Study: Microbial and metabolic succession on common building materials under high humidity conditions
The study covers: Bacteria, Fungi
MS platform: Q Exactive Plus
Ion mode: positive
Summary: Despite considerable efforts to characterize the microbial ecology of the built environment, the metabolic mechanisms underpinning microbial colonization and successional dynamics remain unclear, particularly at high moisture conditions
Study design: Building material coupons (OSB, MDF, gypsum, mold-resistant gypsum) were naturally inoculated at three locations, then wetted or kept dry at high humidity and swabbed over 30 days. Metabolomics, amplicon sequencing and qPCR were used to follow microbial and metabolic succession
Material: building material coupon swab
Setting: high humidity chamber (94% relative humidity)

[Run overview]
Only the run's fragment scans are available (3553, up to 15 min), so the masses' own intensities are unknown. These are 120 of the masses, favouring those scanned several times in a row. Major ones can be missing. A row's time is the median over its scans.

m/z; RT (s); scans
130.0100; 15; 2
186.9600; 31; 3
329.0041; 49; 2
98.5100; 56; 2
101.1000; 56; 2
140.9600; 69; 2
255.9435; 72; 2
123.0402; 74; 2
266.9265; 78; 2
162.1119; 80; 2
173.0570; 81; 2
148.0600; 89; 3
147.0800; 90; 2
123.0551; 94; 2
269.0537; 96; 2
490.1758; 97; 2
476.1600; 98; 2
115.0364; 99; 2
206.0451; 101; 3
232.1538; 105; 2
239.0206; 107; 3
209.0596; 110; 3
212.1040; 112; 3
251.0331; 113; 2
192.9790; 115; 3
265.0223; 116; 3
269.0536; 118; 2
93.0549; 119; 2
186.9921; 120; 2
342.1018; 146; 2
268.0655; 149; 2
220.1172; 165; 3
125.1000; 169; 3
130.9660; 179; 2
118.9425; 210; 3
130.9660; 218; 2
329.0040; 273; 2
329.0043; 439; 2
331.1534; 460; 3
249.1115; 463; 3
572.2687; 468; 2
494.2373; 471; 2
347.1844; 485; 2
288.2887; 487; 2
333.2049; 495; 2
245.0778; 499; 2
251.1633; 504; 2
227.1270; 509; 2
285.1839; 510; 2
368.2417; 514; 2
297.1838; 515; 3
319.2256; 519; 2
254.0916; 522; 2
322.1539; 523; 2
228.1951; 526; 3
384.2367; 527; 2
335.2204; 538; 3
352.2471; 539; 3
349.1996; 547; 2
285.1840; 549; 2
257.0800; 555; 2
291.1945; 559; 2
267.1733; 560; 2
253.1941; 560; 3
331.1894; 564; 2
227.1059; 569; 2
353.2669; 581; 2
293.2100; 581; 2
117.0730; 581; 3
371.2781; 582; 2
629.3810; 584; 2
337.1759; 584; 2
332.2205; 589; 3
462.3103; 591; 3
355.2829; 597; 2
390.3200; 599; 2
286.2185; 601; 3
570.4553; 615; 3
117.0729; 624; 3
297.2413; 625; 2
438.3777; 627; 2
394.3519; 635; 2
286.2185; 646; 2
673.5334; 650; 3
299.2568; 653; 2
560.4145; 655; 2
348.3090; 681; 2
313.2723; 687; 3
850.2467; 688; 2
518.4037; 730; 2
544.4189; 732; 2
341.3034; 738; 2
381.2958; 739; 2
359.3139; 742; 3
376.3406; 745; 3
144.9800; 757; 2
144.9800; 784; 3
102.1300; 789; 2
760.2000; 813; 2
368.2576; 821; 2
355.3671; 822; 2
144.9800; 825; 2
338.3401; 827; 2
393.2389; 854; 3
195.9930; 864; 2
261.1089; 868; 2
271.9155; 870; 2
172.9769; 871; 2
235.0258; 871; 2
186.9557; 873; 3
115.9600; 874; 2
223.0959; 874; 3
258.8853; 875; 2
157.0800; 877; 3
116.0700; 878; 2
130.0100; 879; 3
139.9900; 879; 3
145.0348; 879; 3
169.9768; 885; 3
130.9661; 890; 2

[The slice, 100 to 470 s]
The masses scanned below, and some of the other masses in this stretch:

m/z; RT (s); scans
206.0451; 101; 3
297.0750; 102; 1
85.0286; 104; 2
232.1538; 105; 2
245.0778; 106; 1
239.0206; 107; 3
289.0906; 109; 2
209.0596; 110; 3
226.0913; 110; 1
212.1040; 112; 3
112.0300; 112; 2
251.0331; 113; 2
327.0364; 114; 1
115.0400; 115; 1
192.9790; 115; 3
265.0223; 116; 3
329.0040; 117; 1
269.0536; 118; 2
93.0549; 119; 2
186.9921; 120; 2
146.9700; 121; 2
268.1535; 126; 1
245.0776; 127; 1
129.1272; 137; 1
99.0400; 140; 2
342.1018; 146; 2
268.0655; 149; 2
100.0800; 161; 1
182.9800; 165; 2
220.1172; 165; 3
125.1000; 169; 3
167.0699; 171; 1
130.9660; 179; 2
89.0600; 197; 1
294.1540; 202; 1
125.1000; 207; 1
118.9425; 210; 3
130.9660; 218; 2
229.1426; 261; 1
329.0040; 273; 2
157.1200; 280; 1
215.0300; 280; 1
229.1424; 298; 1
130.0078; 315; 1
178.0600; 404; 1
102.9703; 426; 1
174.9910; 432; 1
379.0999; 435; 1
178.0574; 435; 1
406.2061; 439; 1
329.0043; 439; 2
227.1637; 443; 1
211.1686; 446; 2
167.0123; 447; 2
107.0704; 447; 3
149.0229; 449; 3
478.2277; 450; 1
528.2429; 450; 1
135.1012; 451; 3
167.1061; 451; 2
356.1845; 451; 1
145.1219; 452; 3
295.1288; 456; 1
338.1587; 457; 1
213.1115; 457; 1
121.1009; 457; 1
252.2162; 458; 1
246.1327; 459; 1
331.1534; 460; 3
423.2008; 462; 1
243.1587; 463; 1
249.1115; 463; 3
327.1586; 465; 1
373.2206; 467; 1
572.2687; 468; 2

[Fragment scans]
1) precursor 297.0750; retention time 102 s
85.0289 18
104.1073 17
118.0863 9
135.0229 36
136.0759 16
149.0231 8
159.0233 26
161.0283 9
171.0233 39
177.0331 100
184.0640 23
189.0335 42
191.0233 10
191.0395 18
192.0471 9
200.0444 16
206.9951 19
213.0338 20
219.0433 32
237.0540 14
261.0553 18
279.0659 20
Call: Composition C17H13O5+; not identified further.
Fragment ions:
85.0289: C4H5O2+
149.0231: C8H5O3+
237.0540: C15H9O3+ loss of C2H4O2
261.0553: C17H9O3+ loss of 2 H2O
279.0659: C17H11O4+ loss of H2O

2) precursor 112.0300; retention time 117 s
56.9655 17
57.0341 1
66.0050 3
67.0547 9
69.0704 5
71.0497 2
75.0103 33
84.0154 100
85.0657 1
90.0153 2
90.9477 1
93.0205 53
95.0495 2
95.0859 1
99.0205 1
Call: No confident match or formula.

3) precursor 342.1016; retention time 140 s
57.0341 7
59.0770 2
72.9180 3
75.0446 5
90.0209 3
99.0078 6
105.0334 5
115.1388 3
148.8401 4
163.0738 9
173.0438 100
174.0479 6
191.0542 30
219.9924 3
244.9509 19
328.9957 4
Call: Low-mass fragments fit 99.0078 C4H3O3+, 57.0341 C3H5O+.

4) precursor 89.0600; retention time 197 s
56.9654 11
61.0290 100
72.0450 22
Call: Composition C4H9O2+; not identified further.
Ranked candidates for C4H8O2 [M+H]+:
Ethyl acetate, CCOC(C)=O: 0.19
Isopropyl formate, CC(C)OC=O: 0.06
other: 0.75
Fragment ions:
61.0290: C2H5O2+ loss of C2H4

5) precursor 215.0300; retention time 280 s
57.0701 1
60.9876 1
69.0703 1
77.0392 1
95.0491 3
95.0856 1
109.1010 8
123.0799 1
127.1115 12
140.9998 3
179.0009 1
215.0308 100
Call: Low-mass fragments fit 95.0491 C6H7O+, 57.0701 C4H9+.

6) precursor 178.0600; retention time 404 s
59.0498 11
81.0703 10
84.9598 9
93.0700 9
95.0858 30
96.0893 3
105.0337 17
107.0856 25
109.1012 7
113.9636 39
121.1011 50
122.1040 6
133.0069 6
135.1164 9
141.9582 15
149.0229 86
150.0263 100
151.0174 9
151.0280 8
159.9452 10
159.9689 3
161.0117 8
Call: Low-mass fragments fit 107.0856 C8H11+, 59.0498 C3H7O+.

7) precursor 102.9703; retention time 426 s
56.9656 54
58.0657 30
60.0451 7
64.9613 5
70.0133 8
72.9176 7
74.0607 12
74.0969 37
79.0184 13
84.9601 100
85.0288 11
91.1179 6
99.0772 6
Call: Precursor loses H2O to 84.9601, CH2O2 to 56.9656.

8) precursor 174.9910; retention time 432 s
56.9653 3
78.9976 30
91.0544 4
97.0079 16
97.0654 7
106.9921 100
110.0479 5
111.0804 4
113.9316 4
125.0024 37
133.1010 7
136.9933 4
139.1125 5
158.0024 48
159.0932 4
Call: Not annotated.

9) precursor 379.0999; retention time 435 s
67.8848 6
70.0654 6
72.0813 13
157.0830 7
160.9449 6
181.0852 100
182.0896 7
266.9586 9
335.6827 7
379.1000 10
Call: Tentative composition C16H20NaO9+. Another ion of the same compound would help confirm this.
Fragment ions:
157.0830: C6H14NaO3+
181.0852: C10H13O3+
379.1000: C16H20NaO9+ (precursor)

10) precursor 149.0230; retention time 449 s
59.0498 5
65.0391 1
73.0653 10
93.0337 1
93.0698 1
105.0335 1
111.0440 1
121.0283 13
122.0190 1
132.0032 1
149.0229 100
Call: Composition C8H5O3+; not identified further. A better scan would help confirm this.
Fragment ions:
65.0391: C5H5+ loss of C3O3
93.0337: C6H5O+ loss of C2O2
105.0335: C7H5O+ loss of CO2
121.0283: C7H5O2+ loss of CO
149.0229: C8H5O3+ (precursor)

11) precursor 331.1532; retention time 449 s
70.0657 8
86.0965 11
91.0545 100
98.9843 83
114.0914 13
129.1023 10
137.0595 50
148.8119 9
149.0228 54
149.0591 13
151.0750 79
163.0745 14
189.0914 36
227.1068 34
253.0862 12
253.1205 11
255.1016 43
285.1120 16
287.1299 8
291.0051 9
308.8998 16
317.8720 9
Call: Precursor loses C2H6O to 285.1120. Low-mass fragments fit 129.1023 C6H13N2O+, 114.0914 C6H12NO+, 91.0545 C7H7+, 86.0965 C5H12N+, 70.0657 C4H8N+. Commonly read as 91.0545 (benzyl or tropylium), though other structures fit.

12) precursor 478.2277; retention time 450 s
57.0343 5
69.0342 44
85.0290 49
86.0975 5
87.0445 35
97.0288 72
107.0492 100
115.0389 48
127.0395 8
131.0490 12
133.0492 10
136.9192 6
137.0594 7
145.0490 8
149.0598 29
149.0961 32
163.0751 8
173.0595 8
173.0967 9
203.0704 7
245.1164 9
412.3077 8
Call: Composition C21H36NO11+; not identified further. Class: Fatty Acyls.
Fragment ions:
57.0343: C3H5O+
69.0342: C4H5O+
85.0290: C4H5O2+
87.0445: C4H7O2+
97.0288: C5H5O2+
107.0492: C7H7O+
115.0389: C5H7O3+
127.0395: C6H7O3+
131.0490: C9H7O+
133.0492: C5H9O4+
137.0594: C8H9O2+
145.0490: C6H9O4+
149.0598: C9H9O2+
149.0961: C10H13O+
163.0751: C10H11O2+
173.0595: C11H9O2+
173.0967: C12H13O+
203.0704: C12H11O3+
245.1164: C15H17O3+

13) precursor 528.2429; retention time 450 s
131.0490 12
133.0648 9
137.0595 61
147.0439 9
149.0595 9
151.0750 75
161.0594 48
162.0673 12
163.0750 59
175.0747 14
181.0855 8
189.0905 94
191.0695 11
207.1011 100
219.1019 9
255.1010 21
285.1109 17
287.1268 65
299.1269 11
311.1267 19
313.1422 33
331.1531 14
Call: C25H38NO11+; most likely C25H34O11 as [M+NH4]+. No structure assigned.
Fragment ions:
131.0490: C9H7O+
133.0648: C9H9O+
137.0595: C8H9O2+
147.0439: C9H7O2+
149.0595: C9H9O2+
151.0750: C9H11O2+
161.0594: C10H9O2+
162.0673: C10H10O2+•
163.0750: C10H11O2+
175.0747: C11H11O2+
181.0855: C10H13O3+
189.0905: C12H13O2+
191.0695: C11H11O3+
207.1011: C12H15O3+
219.1019: C13H15O3+
255.1010: C16H15O3+
285.1109: C17H17O4+
287.1268: C17H19O4+
331.1531: C19H23O5+

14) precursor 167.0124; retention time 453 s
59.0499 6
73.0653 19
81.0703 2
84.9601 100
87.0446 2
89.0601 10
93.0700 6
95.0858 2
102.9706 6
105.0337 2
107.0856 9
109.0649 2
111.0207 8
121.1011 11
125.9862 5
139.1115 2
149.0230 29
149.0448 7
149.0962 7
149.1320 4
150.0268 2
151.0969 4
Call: Likely inorganic or metal-containing ion. A better scan would help confirm this.

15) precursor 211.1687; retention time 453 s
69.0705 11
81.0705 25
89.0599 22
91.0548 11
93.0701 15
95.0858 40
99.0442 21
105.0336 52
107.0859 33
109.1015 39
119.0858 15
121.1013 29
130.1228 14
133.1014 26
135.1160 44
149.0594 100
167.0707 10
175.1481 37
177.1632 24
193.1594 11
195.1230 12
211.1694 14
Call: C13H23O2+; most likely C13H22O2 as [M+H]+. No structure assigned. A better scan would help confirm this.
Fragment ions:
69.0705: C5H9+
81.0705: C6H9+
91.0548: C7H7+
93.0701: C7H9+
95.0858: C7H11+
99.0442: C5H7O2+
107.0859: C8H11+
109.1015: C8H13+
121.1013: C9H13+ loss of C4H10O2
133.1014: C10H13+
135.1160: C10H15+ loss of C3H8O2
175.1481: C13H19+ loss of 2 H2O
193.1594: C13H21O+ loss of H2O
211.1694: C13H23O2+ (precursor)

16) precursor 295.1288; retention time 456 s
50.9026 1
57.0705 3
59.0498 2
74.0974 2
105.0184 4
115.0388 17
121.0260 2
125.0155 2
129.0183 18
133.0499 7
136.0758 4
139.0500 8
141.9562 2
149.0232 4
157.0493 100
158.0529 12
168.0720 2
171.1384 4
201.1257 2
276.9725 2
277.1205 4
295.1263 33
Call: Tentative formulas, best first: C12H24O6P+, score 0.67; C14H19N2O5+, score 0.32. The first would be C12H23O6P as [M+H]+. If C12H24O6P+: fragment formulas: 277.1205 C12H22O5P+, 115.0388 C5H7O3+.

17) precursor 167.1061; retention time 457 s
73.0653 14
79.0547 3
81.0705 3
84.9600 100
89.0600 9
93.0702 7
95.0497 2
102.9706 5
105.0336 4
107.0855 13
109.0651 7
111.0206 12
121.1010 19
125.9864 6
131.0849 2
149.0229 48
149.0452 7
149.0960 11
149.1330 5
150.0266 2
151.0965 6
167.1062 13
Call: C10H15O2+; most likely C10H14O2 as [M+H]+. No structure assigned. Much of the strong signal is not assigned to this ion.

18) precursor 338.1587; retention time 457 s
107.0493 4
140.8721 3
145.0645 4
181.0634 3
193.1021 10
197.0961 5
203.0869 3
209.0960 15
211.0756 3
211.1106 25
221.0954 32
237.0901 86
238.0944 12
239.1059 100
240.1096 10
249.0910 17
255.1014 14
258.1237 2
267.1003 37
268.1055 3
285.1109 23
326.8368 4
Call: C17H24NO6+; most likely C17H20O6 as [M+NH4]+. No structure assigned.
Fragment ions:
197.0961: C14H13O+
209.0960: C15H13O+
211.1106: C15H15O+
221.0954: C16H13O+
237.0901: C16H13O2+
239.1059: C16H15O2+
249.0910: C17H13O2+
255.1014: C16H15O3+
267.1003: C17H15O3+
285.1109: C17H17O4+ loss of 2 H2O + NH3

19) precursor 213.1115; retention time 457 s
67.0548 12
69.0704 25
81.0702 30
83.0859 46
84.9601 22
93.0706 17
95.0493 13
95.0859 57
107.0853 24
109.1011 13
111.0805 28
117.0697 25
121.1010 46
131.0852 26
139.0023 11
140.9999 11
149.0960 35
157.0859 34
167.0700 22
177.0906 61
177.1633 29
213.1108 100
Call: Tentatively 8-oxo-8-prop-2-ynoxyoctanoic acid, C#CCOC(=O)CCCCCCC(=O)O (C11H16O4, [M+H]+).
Ranked candidates for C11H16O4 [M+H]+:
8-oxo-8-prop-2-ynoxyoctanoic acid, C#CCOC(=O)CCCCCCC(=O)O: 0.64
other: 0.36
Fragment ions:
67.0548: C5H7+
69.0704: C5H9+
81.0702: C6H9+
83.0859: C6H11+
93.0706: C7H9+
95.0493: C6H7O+
95.0859: C7H11+
107.0853: C8H11+
109.1011: C8H13+
111.0805: C7H11O+
117.0697: C9H9+
121.1010: C9H13+ loss of C2H4O4
131.0852: C10H11+
149.0960: C10H13O+ loss of CH2O2 + H2O
157.0859: C8H13O3+ loss of C3H4O
167.0700: C9H11O3+ loss of C2H6O
177.0906: C11H13O2+ loss of 2 H2O
213.1108: C11H17O4+ (precursor)

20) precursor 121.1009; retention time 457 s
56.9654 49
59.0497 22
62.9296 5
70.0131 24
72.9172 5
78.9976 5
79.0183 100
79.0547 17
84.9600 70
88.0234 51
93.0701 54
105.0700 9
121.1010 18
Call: Composition C9H13+; not identified further. A better scan would help confirm this. Much of the strong signal is not assigned to this ion.

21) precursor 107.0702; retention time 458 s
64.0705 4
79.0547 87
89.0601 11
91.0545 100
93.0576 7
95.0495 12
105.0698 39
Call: Composition C4H11O3+; not identified further. A better scan would help confirm this. Much of the strong signal is not assigned to this ion.

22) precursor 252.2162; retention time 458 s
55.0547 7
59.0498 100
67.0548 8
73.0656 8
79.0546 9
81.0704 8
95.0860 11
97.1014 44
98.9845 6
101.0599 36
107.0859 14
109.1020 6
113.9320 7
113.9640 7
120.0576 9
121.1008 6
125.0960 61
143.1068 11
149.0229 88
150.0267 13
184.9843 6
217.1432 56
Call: Not annotated.

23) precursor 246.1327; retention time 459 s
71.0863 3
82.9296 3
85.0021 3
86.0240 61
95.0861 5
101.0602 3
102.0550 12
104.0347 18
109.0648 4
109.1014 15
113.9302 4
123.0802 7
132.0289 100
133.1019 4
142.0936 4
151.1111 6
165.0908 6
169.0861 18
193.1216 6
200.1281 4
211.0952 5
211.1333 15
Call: C11H20NO5+; most likely C11H19NO5 as [M+H]+. No structure assigned. Class: Carboxylic acids and derivatives.
Ranked candidates for C11H19NO5 [M+H]+:
CCCCCC(=O)CC(NCC(=O)O)C(=O)O (in silico): 0.11
other: 0.89
Fragment ions:
86.0240: C3H4NO2+
95.0861: C7H11+
102.0550: C4H8NO2+
104.0347: C3H6NO3+
109.0648: C7H9O+
109.1014: C8H13+
123.0802: C8H11O+
132.0289: C4H6NO4+
151.1111: C10H15O+ loss of CH5NO4
165.0908: C10H13O2+
169.0861: C9H13O3+ loss of C2H7NO2
200.1281: C10H18NO3+ loss of CH2O2

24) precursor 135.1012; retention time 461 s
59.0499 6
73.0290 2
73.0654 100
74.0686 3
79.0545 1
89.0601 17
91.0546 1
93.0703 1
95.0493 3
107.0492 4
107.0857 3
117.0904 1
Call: Likely 2-(2-Ethoxyethoxy)ethanol, CCOCCOCCO (C6H14O3, [M+H]+). Class: Organooxygen compounds.
Ranked candidates for C6H14O3 [M+H]+:
2-(2-Ethoxyethoxy)ethanol, CCOCCOCCO: 0.80
other: 0.20
Fragment ions:
59.0499: C3H7O+ loss of C3H8O2
73.0654: C4H9O+ (piece *CCOCC)
89.0601: C4H9O2+ loss of C2H6O

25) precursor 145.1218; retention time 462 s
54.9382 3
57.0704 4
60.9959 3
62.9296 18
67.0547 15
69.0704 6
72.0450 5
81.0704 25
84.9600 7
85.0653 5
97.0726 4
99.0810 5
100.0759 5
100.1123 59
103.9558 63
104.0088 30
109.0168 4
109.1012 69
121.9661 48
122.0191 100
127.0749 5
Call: C8H17O2+; most likely C8H16O2 as [M+H]+. No structure assigned. Much of the strong signal is not assigned to this ion.

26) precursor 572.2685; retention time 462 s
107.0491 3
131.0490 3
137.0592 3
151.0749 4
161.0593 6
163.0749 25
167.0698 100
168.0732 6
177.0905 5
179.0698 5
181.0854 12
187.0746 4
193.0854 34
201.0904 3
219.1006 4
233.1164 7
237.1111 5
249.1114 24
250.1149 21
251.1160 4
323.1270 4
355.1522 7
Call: Tentatively Ssioriside, COc1cc(CC(CO)C(COC2OCC(O)C(O)C2O)Cc2cc(OC)c(O)c(OC)c2)cc(OC)c1O or a related isomer (C27H38O12, [M+NH4]+). Class: Lignan glycosides.
Fragment ions:
151.0749: C9H11O2+
161.0593: C10H9O2+
163.0749: C10H11O2+
167.0698: C9H11O3+
177.0905: C11H13O2+
179.0698: C10H11O3+
181.0854: C10H13O3+
193.0854: C11H13O3+
233.1164: C14H17O3+
237.1111: C13H17O4+
249.1114: C14H17O4+

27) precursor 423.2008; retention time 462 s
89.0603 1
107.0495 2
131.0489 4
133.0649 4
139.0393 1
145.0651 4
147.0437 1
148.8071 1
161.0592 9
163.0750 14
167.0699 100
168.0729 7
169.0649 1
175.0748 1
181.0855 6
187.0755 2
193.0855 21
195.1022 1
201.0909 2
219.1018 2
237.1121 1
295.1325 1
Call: Tentatively 5,5'-Dimethoxysecoisolariciresinol, COc1cc(CC(CO)C(CO)Cc2cc(OC)c(O)c(OC)c2)cc(OC)c1O (C22H30O8, [M+H]+). Class: Dibenzylbutane lignans.
Ranked candidates for C22H30O8 [M+H]+:
5,5'-Dimethoxysecoisolariciresinol, COc1cc(CC(CO)C(CO)Cc2cc(OC)c(O)c(OC)c2)cc(OC)c1O: 0.55
COc1cc(CC(O)C(O)CC(O)CCc2cc(OC)c(O)c(OC)c2)ccc1O: 0.04
other: 0.41
Fragment ions:
131.0489: C9H7O+
133.0649: C9H9O+
145.0651: C10H9O+
161.0592: C10H9O2+
163.0750: C10H11O2+
167.0699: C9H11O3+
181.0855: C10H13O3+
193.0855: C11H13O3+

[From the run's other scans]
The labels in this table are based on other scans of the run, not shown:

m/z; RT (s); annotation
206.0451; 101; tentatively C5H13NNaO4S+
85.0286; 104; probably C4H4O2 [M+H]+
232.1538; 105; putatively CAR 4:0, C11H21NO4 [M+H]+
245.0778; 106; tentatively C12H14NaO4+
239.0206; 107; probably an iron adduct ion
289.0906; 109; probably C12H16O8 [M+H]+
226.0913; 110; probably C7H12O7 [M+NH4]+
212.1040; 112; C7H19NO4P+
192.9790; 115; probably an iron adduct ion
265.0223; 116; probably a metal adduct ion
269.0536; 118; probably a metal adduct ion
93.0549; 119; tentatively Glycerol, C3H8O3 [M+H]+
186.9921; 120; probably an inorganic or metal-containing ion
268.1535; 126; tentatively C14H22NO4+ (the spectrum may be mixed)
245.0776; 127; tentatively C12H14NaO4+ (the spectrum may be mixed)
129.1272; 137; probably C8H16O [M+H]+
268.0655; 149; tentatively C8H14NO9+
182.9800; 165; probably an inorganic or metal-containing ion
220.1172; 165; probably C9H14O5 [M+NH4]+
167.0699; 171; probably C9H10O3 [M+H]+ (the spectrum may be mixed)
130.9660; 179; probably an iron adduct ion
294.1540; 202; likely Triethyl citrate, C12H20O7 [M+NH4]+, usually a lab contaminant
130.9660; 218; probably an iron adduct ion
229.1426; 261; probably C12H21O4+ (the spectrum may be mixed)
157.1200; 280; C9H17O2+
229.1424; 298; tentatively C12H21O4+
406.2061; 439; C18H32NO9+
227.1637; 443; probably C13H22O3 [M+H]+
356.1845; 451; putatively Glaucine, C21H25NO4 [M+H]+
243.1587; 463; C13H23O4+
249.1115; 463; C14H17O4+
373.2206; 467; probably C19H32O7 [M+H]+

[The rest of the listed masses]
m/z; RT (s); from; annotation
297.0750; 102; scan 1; C17H13O5+
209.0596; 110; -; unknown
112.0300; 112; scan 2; unknown
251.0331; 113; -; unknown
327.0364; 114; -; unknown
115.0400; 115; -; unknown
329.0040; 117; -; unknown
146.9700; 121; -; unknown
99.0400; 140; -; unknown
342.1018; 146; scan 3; unknown
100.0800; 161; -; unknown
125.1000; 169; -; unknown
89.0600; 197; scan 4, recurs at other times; C4H9O2+ (perhaps background, or a peak's tail)
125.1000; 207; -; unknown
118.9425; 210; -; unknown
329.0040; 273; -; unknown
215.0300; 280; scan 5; unknown
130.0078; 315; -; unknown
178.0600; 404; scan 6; unknown
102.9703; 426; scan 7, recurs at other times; unknown (perhaps background, or a peak's tail)
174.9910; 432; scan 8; unknown
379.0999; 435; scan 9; tentatively C16H20NaO9+
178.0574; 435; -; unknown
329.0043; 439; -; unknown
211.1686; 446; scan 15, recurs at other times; probably C13H22O2 [M+H]+ (perhaps background, or a peak's tail)
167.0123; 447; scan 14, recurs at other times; probably an inorganic or metal-containing ion (perhaps background, or a peak's tail)
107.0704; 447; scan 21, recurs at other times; probably C4H11O3+ (the spectrum may be mixed) (perhaps background, or a peak's tail)
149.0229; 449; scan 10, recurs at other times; probably C8H5O3+ (perhaps background, or a peak's tail)
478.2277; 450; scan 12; C21H36NO11+
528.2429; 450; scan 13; probably C25H34O11 [M+NH4]+
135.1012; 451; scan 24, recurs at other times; likely 2-(2-Ethoxyethoxy)ethanol, C6H14O3 [M+H]+, usually a lab contaminant (perhaps background, or a peak's tail)
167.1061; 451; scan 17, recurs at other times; probably C10H14O2 [M+H]+ (the spectrum may be mixed) (perhaps background, or a peak's tail)
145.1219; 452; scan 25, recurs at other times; probably C8H16O2 [M+H]+ (the spectrum may be mixed) (perhaps background, or a peak's tail)
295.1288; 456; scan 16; unknown
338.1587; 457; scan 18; probably C17H20O6 [M+NH4]+
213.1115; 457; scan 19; tentatively 8-oxo-8-prop-2-ynoxyoctanoic acid, C11H16O4 [M+H]+
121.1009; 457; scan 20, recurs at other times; probably C9H13+ (the spectrum may be mixed) (perhaps background, or a peak's tail)
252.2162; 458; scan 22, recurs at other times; unknown (perhaps background, or a peak's tail)
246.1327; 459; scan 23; probably C11H19NO5 [M+H]+
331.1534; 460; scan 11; unknown
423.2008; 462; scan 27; tentatively 5,5'-Dimethoxysecoisolariciresinol, C22H30O8 [M+H]+
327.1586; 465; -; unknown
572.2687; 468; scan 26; tentatively Ssioriside or an isomer, C27H38O12 [M+NH4]+